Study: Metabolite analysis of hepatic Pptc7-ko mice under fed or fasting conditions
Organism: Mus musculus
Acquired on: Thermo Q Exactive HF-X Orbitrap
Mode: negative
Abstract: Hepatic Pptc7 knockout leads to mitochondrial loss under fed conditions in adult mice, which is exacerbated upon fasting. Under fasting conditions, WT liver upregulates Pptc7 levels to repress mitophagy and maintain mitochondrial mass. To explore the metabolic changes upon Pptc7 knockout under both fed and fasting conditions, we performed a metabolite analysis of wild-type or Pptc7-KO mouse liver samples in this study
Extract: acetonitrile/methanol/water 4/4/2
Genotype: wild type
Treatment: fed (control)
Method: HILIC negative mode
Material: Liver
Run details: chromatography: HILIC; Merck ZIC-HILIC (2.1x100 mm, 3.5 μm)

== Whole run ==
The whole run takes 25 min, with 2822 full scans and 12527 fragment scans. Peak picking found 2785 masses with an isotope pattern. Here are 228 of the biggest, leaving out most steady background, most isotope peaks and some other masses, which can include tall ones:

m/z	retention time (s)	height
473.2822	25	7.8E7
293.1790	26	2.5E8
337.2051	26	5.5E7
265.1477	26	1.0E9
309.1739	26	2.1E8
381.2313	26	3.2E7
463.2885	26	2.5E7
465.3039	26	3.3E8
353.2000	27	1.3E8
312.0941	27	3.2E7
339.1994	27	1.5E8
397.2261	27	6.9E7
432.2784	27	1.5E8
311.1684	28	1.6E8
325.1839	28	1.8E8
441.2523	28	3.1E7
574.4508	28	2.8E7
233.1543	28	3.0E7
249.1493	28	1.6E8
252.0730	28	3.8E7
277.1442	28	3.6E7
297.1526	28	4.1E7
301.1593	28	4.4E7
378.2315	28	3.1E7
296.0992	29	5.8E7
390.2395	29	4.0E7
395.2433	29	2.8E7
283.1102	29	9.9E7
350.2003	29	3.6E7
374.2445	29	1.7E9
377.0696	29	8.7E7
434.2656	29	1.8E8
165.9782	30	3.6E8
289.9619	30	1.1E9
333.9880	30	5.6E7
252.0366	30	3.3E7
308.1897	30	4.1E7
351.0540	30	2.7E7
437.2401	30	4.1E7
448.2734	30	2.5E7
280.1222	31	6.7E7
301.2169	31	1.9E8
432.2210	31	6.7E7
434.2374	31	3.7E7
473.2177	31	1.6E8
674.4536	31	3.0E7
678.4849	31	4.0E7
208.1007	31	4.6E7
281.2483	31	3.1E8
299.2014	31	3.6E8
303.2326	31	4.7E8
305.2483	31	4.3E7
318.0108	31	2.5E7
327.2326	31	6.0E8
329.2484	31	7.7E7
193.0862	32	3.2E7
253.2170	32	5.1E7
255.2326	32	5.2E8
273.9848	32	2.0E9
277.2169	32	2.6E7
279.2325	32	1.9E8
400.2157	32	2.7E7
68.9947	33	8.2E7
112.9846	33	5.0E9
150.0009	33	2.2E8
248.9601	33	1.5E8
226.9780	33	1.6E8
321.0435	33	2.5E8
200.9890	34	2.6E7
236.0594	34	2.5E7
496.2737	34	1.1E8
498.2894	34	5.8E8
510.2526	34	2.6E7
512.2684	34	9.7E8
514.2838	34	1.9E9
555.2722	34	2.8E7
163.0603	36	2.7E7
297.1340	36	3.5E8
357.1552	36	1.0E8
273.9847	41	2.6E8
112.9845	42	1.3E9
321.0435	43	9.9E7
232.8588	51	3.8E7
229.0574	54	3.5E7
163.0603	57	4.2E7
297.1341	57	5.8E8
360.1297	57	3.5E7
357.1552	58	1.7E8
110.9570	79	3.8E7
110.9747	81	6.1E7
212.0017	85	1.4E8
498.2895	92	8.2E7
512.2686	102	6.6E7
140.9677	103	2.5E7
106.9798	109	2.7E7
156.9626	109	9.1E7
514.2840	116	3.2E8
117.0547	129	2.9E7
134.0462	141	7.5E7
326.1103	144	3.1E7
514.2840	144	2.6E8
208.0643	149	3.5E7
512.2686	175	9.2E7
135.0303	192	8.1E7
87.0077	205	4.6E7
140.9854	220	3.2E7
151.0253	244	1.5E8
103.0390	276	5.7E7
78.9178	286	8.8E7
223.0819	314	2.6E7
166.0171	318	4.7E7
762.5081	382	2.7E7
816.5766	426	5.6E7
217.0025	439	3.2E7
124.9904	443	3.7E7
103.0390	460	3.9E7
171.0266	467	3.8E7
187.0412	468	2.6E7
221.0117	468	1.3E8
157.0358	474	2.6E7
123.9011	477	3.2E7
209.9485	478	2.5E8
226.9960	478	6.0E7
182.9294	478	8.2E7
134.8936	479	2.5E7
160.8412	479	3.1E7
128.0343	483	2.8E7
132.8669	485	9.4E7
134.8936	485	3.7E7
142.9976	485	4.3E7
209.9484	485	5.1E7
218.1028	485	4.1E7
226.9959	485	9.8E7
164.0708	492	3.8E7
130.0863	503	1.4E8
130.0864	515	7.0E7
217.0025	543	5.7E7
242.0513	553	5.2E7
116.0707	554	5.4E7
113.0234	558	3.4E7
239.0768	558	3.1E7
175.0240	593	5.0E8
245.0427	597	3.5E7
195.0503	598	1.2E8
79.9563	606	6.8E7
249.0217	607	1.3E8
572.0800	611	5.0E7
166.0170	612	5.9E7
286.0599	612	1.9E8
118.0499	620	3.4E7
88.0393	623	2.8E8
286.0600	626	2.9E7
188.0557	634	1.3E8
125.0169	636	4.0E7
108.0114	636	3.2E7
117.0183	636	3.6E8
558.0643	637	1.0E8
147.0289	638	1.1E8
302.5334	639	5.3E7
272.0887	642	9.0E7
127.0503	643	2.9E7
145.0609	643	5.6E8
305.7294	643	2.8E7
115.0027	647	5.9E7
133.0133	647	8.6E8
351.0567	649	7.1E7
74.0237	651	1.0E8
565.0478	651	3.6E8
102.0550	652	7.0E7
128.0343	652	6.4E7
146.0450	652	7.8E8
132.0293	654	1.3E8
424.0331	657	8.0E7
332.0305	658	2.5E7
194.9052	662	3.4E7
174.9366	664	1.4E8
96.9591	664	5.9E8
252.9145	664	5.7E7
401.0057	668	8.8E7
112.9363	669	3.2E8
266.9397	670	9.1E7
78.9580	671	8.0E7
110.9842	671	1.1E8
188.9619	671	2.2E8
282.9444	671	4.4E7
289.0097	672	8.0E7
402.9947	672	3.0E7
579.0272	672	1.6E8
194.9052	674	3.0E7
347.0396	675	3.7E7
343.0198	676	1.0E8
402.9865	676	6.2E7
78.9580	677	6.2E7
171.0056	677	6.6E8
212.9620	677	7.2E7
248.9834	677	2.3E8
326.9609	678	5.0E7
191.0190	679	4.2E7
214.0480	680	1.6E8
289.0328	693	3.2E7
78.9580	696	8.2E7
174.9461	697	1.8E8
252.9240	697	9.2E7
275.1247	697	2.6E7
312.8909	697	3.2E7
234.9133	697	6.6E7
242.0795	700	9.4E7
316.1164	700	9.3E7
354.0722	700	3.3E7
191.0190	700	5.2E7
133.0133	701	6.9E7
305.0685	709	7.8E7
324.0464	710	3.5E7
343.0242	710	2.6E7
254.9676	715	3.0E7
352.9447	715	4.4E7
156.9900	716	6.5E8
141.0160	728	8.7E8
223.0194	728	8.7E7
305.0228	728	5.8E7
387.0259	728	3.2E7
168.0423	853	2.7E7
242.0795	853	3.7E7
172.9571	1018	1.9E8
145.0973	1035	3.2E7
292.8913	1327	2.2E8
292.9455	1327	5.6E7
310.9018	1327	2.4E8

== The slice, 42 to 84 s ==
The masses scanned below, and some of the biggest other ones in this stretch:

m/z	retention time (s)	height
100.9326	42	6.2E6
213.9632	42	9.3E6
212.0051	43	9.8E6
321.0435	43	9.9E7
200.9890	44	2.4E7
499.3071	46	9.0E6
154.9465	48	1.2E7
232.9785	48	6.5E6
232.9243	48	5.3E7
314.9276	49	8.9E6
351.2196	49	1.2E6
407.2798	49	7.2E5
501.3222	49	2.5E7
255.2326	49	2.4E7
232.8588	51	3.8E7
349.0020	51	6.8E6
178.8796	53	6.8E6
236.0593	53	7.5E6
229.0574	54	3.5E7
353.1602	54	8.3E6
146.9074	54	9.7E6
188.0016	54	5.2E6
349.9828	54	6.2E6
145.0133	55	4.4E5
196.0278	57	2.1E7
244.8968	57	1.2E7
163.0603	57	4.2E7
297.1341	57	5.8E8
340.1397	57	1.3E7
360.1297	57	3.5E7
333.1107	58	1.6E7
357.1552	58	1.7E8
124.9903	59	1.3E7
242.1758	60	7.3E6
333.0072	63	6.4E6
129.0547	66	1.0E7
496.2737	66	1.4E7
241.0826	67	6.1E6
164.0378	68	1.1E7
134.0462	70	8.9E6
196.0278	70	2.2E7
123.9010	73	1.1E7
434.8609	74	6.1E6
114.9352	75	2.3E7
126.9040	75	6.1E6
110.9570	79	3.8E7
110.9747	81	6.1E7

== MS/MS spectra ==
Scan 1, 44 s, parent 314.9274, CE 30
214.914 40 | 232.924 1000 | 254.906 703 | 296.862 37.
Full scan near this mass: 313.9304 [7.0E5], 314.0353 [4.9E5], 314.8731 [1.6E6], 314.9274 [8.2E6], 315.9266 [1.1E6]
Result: Likely inorganic or metal-containing ion. Confidence 0.80.

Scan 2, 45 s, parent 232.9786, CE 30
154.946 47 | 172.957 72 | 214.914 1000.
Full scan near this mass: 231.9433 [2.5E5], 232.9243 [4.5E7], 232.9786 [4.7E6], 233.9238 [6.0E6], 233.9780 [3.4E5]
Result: Likely inorganic or metal-containing ion. Confidence 0.80. The spectrum may be mixed.

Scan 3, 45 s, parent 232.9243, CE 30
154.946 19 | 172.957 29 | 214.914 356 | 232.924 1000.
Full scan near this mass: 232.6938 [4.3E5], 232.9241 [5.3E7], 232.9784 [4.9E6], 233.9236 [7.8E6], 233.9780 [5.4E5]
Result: Likely inorganic or metal-containing ion. Confidence 0.80.

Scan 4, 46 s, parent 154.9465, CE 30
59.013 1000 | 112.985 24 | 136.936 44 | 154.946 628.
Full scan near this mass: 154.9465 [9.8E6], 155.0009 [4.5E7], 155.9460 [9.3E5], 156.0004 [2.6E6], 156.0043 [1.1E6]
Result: Tentative composition C2H3O4S2-. Confidence 0.69. The spectrum may be mixed.
Assigned peaks:
59.013: C2H3O2- loss of O2S2
136.936: C2HO3S2- loss of H2O
154.946: C2H3O4S2- precursor

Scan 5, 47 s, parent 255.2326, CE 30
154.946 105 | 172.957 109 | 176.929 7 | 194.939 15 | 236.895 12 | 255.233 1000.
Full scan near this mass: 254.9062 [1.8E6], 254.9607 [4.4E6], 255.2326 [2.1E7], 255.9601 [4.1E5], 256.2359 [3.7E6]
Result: Ion C16H31O2-, likely [M-H]- of C16H32O2; structure open.

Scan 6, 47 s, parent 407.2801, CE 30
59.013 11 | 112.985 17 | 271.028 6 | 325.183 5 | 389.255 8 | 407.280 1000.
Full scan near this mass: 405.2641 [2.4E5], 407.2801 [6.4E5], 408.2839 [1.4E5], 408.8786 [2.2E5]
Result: Tentative composition C24H39O5-.

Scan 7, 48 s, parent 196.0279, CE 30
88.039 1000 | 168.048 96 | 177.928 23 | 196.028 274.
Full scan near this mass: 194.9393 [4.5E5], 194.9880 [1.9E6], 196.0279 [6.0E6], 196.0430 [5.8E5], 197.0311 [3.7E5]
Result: Tentative composition C5H10NO5S-. Confidence 0.52.
Ranked candidates for C5H11NO5S [M-H]-:
Tauropine, CC(NCCS(=O)(=O)O)C(=O)O, p=0.47
something else, p=0.53
Assigned peaks:
88.039: C3H6NO2- loss of C2H4O3S
196.028: C5H10NO5S- precursor

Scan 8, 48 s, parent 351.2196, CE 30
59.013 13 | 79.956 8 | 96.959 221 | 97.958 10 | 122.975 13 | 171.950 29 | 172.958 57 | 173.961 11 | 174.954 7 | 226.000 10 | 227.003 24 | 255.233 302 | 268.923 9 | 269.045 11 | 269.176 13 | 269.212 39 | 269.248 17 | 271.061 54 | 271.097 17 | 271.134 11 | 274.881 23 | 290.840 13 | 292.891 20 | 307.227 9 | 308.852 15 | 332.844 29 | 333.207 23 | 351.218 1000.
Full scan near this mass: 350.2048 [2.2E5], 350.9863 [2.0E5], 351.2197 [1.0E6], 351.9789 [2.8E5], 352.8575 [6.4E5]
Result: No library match. Tentative formulas, best first: C17H35O5S-, score 0.70. Assuming C17H35O5S-: fragment formulas: 333.207 C17H33O4S-, 269.248 C17H33O2-, 269.212 C16H29O3-, 269.176 C15H25O4-, 255.233 C16H31O2-, 122.975 C2H3O4S-, 96.959 HO4S-, 59.013 C2H3O2-.

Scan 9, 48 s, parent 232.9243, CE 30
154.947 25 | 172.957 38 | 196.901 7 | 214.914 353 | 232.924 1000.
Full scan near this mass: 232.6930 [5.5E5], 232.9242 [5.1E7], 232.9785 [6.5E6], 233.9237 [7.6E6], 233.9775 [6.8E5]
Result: Likely inorganic or metal-containing ion. Confidence 0.80.

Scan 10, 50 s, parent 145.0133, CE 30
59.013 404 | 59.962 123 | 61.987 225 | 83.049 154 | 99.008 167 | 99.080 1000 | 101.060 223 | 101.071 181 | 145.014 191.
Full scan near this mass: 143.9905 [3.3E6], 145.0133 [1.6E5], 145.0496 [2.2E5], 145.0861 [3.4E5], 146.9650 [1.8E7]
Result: Tentative composition C5H5O5-. This scan alone may not settle the call. The spectrum may be mixed.

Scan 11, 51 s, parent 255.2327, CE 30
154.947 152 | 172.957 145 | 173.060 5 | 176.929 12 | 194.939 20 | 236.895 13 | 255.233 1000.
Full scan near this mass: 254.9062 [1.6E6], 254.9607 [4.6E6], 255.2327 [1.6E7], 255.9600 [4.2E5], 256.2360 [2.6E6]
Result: Ion C16H31O2-, likely [M-H]- of C16H32O2; structure open.

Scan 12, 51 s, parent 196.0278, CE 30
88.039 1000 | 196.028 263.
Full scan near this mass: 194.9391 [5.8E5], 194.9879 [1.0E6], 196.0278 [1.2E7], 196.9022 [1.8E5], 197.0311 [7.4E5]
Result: Tentative composition C5H10NO5S-. Confidence 0.52.
Ranked candidates for C5H11NO5S [M-H]-:
Tauropine, CC(NCCS(=O)(=O)O)C(=O)O, p=0.47
something else, p=0.53
Assigned peaks:
88.039: C3H6NO2- loss of C2H4O3S
196.028: C5H10NO5S- precursor

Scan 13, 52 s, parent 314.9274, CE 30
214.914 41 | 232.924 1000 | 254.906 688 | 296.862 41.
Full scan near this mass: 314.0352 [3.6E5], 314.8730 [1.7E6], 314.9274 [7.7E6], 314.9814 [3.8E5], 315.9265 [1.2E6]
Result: Likely inorganic or metal-containing ion. Confidence 0.80.

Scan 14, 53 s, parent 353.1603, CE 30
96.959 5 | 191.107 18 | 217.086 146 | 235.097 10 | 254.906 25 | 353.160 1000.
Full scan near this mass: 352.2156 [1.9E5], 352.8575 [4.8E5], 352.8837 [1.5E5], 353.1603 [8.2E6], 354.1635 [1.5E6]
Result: Tentative composition C18H25O7-. Confidence 0.78.
Assigned peaks:
191.107: C12H15O2- loss of C6H10O5
217.086: C13H13O3- loss of C5H12O4
235.097: C13H15O4- loss of C5H10O3
353.160: C18H25O7- precursor

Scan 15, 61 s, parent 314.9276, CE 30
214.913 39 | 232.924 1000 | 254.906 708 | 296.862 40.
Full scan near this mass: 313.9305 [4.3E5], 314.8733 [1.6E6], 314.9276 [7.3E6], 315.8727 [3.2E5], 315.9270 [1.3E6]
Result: Likely inorganic or metal-containing ion. Confidence 0.80.

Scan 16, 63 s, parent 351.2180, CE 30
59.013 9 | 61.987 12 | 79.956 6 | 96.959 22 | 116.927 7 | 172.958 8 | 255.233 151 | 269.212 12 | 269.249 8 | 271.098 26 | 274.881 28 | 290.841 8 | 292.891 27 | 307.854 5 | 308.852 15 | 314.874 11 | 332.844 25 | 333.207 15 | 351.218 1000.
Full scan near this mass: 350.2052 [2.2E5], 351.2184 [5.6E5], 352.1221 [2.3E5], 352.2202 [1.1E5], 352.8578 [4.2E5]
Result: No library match. Tentative formulas, best first: C20H31O5-, score 0.71; C17H35O5S-, score 0.20. Assuming C20H31O5-: fragments: 333.207 C20H29O4-, 59.013 C2H3O2-. Neutral losses: H2O to 333.207.

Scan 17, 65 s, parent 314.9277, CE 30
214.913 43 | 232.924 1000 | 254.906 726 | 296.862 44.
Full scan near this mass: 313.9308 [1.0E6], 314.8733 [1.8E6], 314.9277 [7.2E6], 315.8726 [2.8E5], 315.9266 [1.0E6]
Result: Likely inorganic or metal-containing ion. Confidence 0.80.

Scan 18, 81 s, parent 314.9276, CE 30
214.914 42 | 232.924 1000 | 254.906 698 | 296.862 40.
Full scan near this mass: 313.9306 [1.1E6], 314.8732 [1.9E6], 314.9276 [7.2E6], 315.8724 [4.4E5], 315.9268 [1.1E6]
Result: Likely inorganic or metal-containing ion. Confidence 0.80.

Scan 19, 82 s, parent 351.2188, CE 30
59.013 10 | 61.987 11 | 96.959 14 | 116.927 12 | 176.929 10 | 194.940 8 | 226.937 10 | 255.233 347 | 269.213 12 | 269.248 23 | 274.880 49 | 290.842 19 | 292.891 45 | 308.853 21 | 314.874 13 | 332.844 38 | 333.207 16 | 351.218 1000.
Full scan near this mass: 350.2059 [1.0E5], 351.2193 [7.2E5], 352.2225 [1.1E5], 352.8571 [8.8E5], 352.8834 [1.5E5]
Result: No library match. Tentative formulas, best first: C20H31O5-, score 0.66; C17H35O5S-, score 0.34.

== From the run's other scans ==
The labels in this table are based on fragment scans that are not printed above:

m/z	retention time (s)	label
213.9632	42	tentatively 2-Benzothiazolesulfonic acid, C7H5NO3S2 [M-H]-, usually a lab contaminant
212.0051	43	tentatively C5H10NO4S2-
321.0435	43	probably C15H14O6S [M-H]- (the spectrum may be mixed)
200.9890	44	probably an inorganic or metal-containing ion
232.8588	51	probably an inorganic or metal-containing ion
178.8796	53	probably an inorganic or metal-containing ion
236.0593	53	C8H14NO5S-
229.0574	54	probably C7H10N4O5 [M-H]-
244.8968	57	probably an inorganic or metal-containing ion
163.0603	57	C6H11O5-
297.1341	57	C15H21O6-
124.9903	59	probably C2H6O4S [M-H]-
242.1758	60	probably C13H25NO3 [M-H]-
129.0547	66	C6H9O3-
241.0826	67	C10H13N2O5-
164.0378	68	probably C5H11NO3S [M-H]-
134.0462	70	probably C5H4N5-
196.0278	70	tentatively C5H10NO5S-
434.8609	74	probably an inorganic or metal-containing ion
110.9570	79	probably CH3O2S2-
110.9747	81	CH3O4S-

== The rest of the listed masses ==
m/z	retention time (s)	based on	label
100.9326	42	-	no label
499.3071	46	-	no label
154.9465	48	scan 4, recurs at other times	tentatively C2H3O4S2- (the spectrum may be mixed) (perhaps background, or a peak's tail)
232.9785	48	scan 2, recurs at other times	probably an inorganic or metal-containing ion (perhaps background, or a peak's tail)
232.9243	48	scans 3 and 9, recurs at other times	probably an inorganic or metal-containing ion (perhaps background, or a peak's tail)
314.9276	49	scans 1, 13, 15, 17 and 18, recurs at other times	probably an inorganic or metal-containing ion (perhaps background, or a peak's tail)
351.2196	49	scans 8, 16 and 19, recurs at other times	no label (perhaps background, or a peak's tail)
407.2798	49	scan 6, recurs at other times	tentatively C24H39O5- (perhaps background, or a peak's tail)
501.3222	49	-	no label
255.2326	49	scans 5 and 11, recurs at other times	probably C16H32O2 [M-H]- (perhaps background, or a peak's tail)
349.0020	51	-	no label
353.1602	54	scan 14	tentatively C18H25O7-
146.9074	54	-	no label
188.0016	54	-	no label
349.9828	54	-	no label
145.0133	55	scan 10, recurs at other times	tentatively C5H5O5- (the spectrum may be mixed) (perhaps background, or a peak's tail)
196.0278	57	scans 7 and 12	tentatively C5H10NO5S-
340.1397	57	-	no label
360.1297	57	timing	probably [M+NO3]- of the molecule that gives 297.1341 (C15H22O6)
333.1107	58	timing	probably [M+Cl]- of the molecule that gives 297.1341 (C15H22O6)
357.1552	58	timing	probably [M+CH3COO]- of the molecule that gives 297.1341 (C15H22O6)
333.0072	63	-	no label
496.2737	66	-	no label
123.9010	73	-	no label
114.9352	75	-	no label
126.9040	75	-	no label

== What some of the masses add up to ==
- At 57 s, 4 masses probably come from one molecule, C15H22O6: 297.1341 [M-H]-, 357.1552 [M+CH3COO]-, 333.1107 [M+Cl]- and 360.1297 [M+NO3]-.